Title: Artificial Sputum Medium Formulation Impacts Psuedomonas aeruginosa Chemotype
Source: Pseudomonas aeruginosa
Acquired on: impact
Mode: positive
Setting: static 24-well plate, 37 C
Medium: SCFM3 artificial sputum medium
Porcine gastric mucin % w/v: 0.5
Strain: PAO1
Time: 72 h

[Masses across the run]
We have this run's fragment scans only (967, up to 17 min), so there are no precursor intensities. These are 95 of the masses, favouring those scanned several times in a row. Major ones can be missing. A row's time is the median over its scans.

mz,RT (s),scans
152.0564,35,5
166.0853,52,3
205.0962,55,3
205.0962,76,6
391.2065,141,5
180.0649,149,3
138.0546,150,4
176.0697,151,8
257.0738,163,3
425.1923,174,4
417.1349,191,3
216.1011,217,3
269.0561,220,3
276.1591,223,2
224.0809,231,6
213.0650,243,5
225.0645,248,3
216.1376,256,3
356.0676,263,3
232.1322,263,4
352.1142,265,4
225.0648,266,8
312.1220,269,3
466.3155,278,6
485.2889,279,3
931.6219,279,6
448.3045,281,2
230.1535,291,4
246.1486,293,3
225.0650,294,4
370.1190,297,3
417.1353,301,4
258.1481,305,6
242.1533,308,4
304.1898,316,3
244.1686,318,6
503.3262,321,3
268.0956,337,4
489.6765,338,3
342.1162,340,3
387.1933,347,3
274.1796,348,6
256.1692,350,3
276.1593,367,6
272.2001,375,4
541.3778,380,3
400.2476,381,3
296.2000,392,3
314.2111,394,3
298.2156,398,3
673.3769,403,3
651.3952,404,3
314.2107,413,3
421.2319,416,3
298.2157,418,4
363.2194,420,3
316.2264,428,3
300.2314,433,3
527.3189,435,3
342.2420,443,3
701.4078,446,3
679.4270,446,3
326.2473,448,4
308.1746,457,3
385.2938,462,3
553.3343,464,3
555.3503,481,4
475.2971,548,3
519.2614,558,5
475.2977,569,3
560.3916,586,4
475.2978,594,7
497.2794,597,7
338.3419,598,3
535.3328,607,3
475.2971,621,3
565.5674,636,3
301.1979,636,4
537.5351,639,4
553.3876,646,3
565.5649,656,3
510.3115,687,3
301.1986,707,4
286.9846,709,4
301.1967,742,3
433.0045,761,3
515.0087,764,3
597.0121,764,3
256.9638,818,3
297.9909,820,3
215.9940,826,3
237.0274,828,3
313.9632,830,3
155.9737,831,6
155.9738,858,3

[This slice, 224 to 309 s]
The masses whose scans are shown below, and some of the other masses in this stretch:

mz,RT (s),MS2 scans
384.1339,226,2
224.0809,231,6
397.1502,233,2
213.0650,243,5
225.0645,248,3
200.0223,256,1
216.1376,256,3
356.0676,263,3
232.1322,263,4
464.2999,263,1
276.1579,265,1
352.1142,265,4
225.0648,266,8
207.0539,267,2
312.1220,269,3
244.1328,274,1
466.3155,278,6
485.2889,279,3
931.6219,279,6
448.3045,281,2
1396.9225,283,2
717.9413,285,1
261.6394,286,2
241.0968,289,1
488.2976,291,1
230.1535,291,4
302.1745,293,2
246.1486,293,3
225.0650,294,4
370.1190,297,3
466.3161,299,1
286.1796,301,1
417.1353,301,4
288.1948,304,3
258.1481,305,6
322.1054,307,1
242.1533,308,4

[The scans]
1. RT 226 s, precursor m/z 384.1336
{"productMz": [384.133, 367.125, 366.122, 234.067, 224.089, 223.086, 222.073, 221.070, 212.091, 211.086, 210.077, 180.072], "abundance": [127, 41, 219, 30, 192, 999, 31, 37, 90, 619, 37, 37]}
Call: Ion formula probably C23H18N3O3+. This scan alone may not settle the call.
Peak formulas, by exact mass: 384.133: precursor; 366.122: C23H16N3O2+; 223.086: C14H11N2O+; 211.086: C13H11N2O+

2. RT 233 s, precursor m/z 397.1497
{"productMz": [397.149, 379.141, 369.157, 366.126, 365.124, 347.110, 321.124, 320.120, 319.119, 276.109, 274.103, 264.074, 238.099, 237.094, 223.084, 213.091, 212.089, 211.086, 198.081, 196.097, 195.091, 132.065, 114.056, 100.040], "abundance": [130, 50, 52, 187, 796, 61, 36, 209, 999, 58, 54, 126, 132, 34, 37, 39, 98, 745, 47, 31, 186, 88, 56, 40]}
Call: Mass differences fit CH4O to 365.124. Small ions: 132.065 C5H10NO3+.

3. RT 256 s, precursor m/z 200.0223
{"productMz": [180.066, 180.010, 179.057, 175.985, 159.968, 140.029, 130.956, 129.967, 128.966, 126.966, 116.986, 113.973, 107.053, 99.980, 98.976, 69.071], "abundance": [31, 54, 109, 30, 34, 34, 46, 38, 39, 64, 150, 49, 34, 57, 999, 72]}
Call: Likely inorganic or metal-containing ion.

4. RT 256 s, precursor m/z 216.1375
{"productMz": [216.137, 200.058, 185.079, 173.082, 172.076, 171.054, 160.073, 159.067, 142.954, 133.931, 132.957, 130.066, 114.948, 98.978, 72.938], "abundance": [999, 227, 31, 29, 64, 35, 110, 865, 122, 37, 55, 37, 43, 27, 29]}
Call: [M+H]+ of C14H17NO; best candidate, uncertain: Pseudane V, CCCCCc1cc(=O)c2ccccc2[nH]1. Class: Quinolines and derivatives.
Structure candidates for C14H17NO [M+H]+, most likely first: 57% Pseudane V, CCCCCc1cc(=O)c2ccccc2[nH]1; 8% 2-isopentylquinoline-4-one, CC(C)CCc1cc(=O)c2ccccc2[nH]1; 35% not listed
Peak formulas, by exact mass: 216.137: precursor; 172.076: C11H10NO+; 130.066: C9H8N+

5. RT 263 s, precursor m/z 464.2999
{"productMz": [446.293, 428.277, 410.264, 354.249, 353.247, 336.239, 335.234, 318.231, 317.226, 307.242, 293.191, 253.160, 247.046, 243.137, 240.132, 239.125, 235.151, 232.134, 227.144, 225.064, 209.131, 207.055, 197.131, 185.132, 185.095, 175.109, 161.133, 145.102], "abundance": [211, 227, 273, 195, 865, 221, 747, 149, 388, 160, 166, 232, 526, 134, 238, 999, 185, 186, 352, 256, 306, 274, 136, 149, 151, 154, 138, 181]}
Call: Ion formula probably C26H42NO6+. Class: Steroids and steroid derivatives.
Structure candidates for C26H41NO6 [M+H]+, most likely first: 38% 7-oxo-glycodeoxycholate, CC(CCC(=O)NCC(=O)O)C1CCC2C3C(=O)CC4CC(O)CCC4(C)C3CC(O)C12C; 62% not listed
Peak formulas, by exact mass: 446.293: C26H40NO5+; 428.277: C26H38NO4+; 353.247: C24H33O2+; 335.234: C24H31O+; 317.226: C24H29+; 307.242: C23H31+; 253.160: C18H21O+; 243.137: C16H19O2+; 232.134: C14H18NO2+; 227.144: C16H19O+; 209.131: C16H17+; 197.131: C15H17+; 185.132: C14H17+; 185.095: C13H13O+; 161.133: C12H17+; 145.102: C11H13+

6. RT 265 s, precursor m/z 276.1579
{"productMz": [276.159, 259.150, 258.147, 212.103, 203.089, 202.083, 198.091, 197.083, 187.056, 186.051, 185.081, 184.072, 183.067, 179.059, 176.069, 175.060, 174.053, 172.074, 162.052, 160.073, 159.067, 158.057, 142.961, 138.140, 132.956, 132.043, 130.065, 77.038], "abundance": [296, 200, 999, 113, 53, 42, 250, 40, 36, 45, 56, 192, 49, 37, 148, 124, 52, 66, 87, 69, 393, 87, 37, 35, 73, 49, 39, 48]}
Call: The ion is C16H22NO3+. This scan alone may not settle the call.
Peak formulas, by exact mass: 276.159: precursor; 258.147: C16H20NO2+; 198.091: C13H12NO+; 174.053: C10H8NO2+; 77.038: C6H5+

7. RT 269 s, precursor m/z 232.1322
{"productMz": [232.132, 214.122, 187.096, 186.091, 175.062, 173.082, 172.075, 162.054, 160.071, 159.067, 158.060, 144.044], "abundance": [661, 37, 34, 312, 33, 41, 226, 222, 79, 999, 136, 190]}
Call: [M+H]+ of C14H17NO2; best candidate, uncertain: 1-hydroxy-2-pentylquinolin-4-one, CCCCCc1cc(=O)c2ccccc2n1O.
Structure candidates for C14H17NO2 [M+H]+, most likely first: 59% 1-hydroxy-2-pentylquinolin-4-one, CCCCCc1cc(=O)c2ccccc2n1O; 41% not listed
Peak formulas, by exact mass: 232.132: precursor; 186.091: C12H12NO+; 172.075: C11H10NO+; 162.054: C9H8NO2+; 158.060: C10H8NO+; 144.044: C9H6NO+

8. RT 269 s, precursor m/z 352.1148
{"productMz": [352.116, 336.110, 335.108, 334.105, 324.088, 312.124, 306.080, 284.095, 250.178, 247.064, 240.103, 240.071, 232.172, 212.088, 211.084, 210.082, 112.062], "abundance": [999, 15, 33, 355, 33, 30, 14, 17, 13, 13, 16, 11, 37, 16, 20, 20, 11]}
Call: The ion is C18H19NNaO5+. This scan alone may not settle the call.
Peak formulas, by exact mass: 352.116: precursor; 334.105: C18H17NNaO4+; 312.124: C18H18NO4+

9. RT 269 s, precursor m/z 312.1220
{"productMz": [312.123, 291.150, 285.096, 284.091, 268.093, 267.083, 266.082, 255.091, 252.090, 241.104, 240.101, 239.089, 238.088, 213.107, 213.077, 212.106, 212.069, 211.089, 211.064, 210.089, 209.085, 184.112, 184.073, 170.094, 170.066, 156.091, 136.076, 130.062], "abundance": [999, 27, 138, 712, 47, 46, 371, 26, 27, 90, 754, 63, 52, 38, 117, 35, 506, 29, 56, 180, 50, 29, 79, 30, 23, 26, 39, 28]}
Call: Ion C18H18NO4+, likely [M+H]+ of C18H17NO4; structure open.
Structure candidates for C18H17NO4 [M+H]+, most likely first: 10% CCOC(=O)c1oc2c(c1C)c(=O)n1c3c(cccc23)CCC1 (in silico); 90% not listed
Peak formulas, by exact mass: 312.123: precursor; 284.091: C16H14NO4+; 266.082: C16H12NO3+; 240.101: C15H14NO2+; 212.106: C14H14NO+; 212.069: C13H10NO2+; 210.089: C14H12NO+; 136.076: C8H10NO+

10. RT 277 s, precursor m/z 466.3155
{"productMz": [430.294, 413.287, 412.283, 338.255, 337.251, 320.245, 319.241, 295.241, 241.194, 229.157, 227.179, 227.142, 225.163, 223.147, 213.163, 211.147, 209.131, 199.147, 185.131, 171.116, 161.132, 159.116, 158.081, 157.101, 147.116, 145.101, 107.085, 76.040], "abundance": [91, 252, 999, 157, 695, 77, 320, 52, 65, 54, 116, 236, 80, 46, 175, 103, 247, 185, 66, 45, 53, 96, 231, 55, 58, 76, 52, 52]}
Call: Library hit: glycocholic acid; C26H43NO6; [M+H]+; C1CC2(C)C(CC1O)CC(O)C1C2CC(O)C2(C)C(C(C)CCC(=O)NCC(=O)O)CCC12.
Peak formulas, by exact mass: 430.294: C26H40NO4+; 412.283: C26H38NO3+; 337.251: C24H33O+; 319.241: C24H31+; 241.194: C18H25+; 227.179: C17H23+; 227.142: C16H19O+; 225.163: C17H21+; 223.147: C17H19+; 213.163: C16H21+; 211.147: C16H19+; 209.131: C16H17+; 199.147: C15H19+; 185.131: C14H17+; 171.116: C13H15+; 161.132: C12H17+; 159.116: C12H15+; 158.081: C7H12NO3+ (*C(C)CCC(=O)NCC(=O)O); 157.101: C12H13+; 147.116: C11H15+; 145.101: C11H13+; 107.085: C8H11+; 76.040: C2H6NO2+

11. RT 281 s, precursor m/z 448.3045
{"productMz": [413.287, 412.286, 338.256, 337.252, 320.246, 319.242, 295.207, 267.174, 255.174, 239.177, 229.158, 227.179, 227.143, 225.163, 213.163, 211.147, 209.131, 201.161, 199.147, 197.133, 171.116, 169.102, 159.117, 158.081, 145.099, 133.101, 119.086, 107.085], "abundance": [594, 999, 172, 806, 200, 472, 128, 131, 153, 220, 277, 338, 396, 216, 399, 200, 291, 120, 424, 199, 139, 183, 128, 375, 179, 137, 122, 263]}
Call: Elutes with scan 10, and the two masses fit one molecule, C26H43NO6, as [M+H]+ there and [M+H-H2O]+ here. [M+H-H2O]+ of C26H43NO6; best candidate, uncertain: glycocholic acid, CC(CCC(=O)NCC(=O)O)C1CCC2C3C(O)CC4CC(O)CCC4(C)C3CC(O)C12C.
Structure candidates for C26H43NO6 [M+H-H2O]+, most likely first: 64% glycocholic acid, CC(CCC(=O)NCC(=O)O)C1CCC2C3C(O)CC4CC(O)CCC4(C)C3CC(O)C12C; 6% CC(CCC(=O)NCC(=O)O)C1CCC2C3(O)CCC4CC(O)CCC4(C)C3CC(O)C12C; 30% not listed
Peak formulas, by exact mass: 412.286: C26H38NO3+; 337.252: C24H33O+; 319.242: C24H31+; 255.174: C18H23O+; 239.177: C18H23+; 229.158: C16H21O+; 227.179: C17H23+; 227.143: C16H19O+; 225.163: C17H21+; 213.163: C16H21+; 211.147: C16H19+; 209.131: C16H17+; 199.147: C15H19+; 197.133: C15H17+; 171.116: C13H15+; 169.102: C13H13+; 159.117: C12H15+; 158.081: C7H12NO3+; 133.101: C10H13+; 119.086: C9H11+; 107.085: C8H11+

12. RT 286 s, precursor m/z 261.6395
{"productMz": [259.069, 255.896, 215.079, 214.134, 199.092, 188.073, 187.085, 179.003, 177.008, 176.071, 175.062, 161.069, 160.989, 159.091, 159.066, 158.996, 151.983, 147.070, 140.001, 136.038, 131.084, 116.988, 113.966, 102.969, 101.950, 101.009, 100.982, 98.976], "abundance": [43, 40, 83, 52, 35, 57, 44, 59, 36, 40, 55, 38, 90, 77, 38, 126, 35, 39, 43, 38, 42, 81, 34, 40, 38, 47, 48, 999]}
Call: Likely inorganic or metal-containing ion. This scan alone may not settle the call.

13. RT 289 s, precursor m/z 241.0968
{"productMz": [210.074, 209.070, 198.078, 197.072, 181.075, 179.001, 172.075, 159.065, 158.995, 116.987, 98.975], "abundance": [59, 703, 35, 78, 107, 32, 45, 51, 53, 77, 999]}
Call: Ion formula probably C14H13N2O2+. Much of the strong signal is not assigned to this ion.

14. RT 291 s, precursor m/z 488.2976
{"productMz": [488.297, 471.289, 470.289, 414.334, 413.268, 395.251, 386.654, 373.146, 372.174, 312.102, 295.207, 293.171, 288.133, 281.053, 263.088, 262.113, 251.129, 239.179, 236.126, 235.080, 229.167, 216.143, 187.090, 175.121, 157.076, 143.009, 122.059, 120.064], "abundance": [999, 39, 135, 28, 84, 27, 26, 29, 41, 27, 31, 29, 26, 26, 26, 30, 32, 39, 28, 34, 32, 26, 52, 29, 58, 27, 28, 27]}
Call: Ion formula probably C26H43NNaO6+. This scan alone may not settle the call.

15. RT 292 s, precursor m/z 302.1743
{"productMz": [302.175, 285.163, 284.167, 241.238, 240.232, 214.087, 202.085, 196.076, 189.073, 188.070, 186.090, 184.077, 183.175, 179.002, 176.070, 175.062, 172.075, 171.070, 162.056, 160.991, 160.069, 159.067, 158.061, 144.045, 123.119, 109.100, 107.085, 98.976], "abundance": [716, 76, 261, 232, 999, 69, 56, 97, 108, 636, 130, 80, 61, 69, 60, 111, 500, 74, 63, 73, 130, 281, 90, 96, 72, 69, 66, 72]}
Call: The ion is C18H24NO3+. This scan alone may not settle the call.

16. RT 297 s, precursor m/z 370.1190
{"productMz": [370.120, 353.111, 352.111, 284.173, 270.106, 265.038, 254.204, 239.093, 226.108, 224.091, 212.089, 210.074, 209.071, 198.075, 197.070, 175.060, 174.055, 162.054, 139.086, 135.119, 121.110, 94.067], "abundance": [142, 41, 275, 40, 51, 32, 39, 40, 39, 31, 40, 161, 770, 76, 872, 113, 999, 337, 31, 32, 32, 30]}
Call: Mass differences fit H2O to 352.111. Tentative formulas, best first: C16H18F2N3O5+ 0.30.

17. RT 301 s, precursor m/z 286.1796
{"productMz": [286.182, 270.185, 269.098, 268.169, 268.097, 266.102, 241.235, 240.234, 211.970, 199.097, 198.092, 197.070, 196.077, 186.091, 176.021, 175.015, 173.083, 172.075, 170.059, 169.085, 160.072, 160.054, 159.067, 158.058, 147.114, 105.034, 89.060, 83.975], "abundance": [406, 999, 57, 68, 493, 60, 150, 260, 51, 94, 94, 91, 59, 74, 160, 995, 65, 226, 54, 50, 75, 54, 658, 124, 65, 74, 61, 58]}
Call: Ion formula probably C18H24NO2+.

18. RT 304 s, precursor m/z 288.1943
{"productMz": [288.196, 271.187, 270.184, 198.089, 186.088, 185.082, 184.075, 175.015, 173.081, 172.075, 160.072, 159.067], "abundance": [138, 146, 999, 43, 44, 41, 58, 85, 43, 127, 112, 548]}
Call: Ion formula probably C18H26NO2+. This scan alone may not settle the call.
Peak formulas, by exact mass: 288.196: precursor; 270.184: C18H24NO+; 172.075: C11H10NO+

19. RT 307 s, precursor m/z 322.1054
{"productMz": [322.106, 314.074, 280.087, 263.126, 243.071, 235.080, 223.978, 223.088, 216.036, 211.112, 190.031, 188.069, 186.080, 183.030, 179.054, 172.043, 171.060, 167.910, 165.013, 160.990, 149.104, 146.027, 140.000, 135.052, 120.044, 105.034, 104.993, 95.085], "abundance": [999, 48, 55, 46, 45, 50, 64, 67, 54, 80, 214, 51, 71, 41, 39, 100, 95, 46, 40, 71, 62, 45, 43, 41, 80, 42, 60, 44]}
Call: Ion formula probably C17H17NNaO4+. This ion alone may not settle the call.

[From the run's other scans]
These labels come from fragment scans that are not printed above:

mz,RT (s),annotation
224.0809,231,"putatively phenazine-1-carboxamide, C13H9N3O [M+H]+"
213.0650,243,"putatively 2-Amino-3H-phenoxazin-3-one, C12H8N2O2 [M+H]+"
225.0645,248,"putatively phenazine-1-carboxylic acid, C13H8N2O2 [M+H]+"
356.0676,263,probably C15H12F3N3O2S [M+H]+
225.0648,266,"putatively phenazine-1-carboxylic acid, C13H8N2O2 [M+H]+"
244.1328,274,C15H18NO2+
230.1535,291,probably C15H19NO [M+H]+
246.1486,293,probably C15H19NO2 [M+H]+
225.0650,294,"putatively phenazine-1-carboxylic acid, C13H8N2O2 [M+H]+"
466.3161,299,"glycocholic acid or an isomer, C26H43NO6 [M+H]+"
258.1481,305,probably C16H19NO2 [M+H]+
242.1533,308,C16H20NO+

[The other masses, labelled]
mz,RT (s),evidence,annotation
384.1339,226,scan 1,tentatively C23H18N3O3+
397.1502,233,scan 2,unlabelled
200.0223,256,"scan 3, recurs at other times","probably an inorganic or metal-containing ion (perhaps background, or a peak's tail)"
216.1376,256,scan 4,"tentatively Pseudane V, C14H17NO [M+H]+"
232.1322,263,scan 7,"tentatively 1-hydroxy-2-pentylquinolin-4-one, C14H17NO2 [M+H]+"
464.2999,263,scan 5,tentatively C26H42NO6+
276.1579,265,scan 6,probably C16H22NO3+
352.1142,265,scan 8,probably C18H19NNaO5+
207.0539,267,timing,probably [M+H-H2O]+ of the molecule that gives 225.0648 (putatively phenazine-1-carboxylic acid)
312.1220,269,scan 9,probably C18H17NO4 [M+H]+
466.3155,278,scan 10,"putatively glycocholic acid, C26H43NO6 [M+H]+"
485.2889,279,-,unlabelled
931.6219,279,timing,probably [2M+H]+ of the molecule that gives 466.3155 (putatively glycocholic acid)
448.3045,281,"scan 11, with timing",probably [M+H-H2O]+ of the molecule that gives 466.3155 (putatively glycocholic acid)
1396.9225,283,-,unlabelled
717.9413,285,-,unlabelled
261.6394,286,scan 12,probably an inorganic or metal-containing ion
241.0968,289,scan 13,tentatively C14H13N2O2+ (the spectrum may be mixed)
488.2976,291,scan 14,tentatively C26H43NNaO6+
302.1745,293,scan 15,probably C18H24NO3+
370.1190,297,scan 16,unlabelled
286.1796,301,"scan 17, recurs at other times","tentatively C18H24NO2+ (perhaps background, or a peak's tail)"
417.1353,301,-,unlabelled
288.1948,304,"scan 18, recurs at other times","tentatively C18H26NO2+ (perhaps background, or a peak's tail)"
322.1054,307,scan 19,tentatively C17H17NNaO4+

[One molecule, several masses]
- At 266 s, 2 masses probably come from one molecule, putatively phenazine-1-carboxylic acid (C13H8N2O2): 225.0648 [M+H]+ and 207.0539 [M+H-H2O]+.
- At 278 s, 3 masses probably come from one molecule, putatively glycocholic acid (C26H43NO6): 466.3155 [M+H]+, 448.3045 [M+H-H2O]+ and 931.6219 [2M+H]+.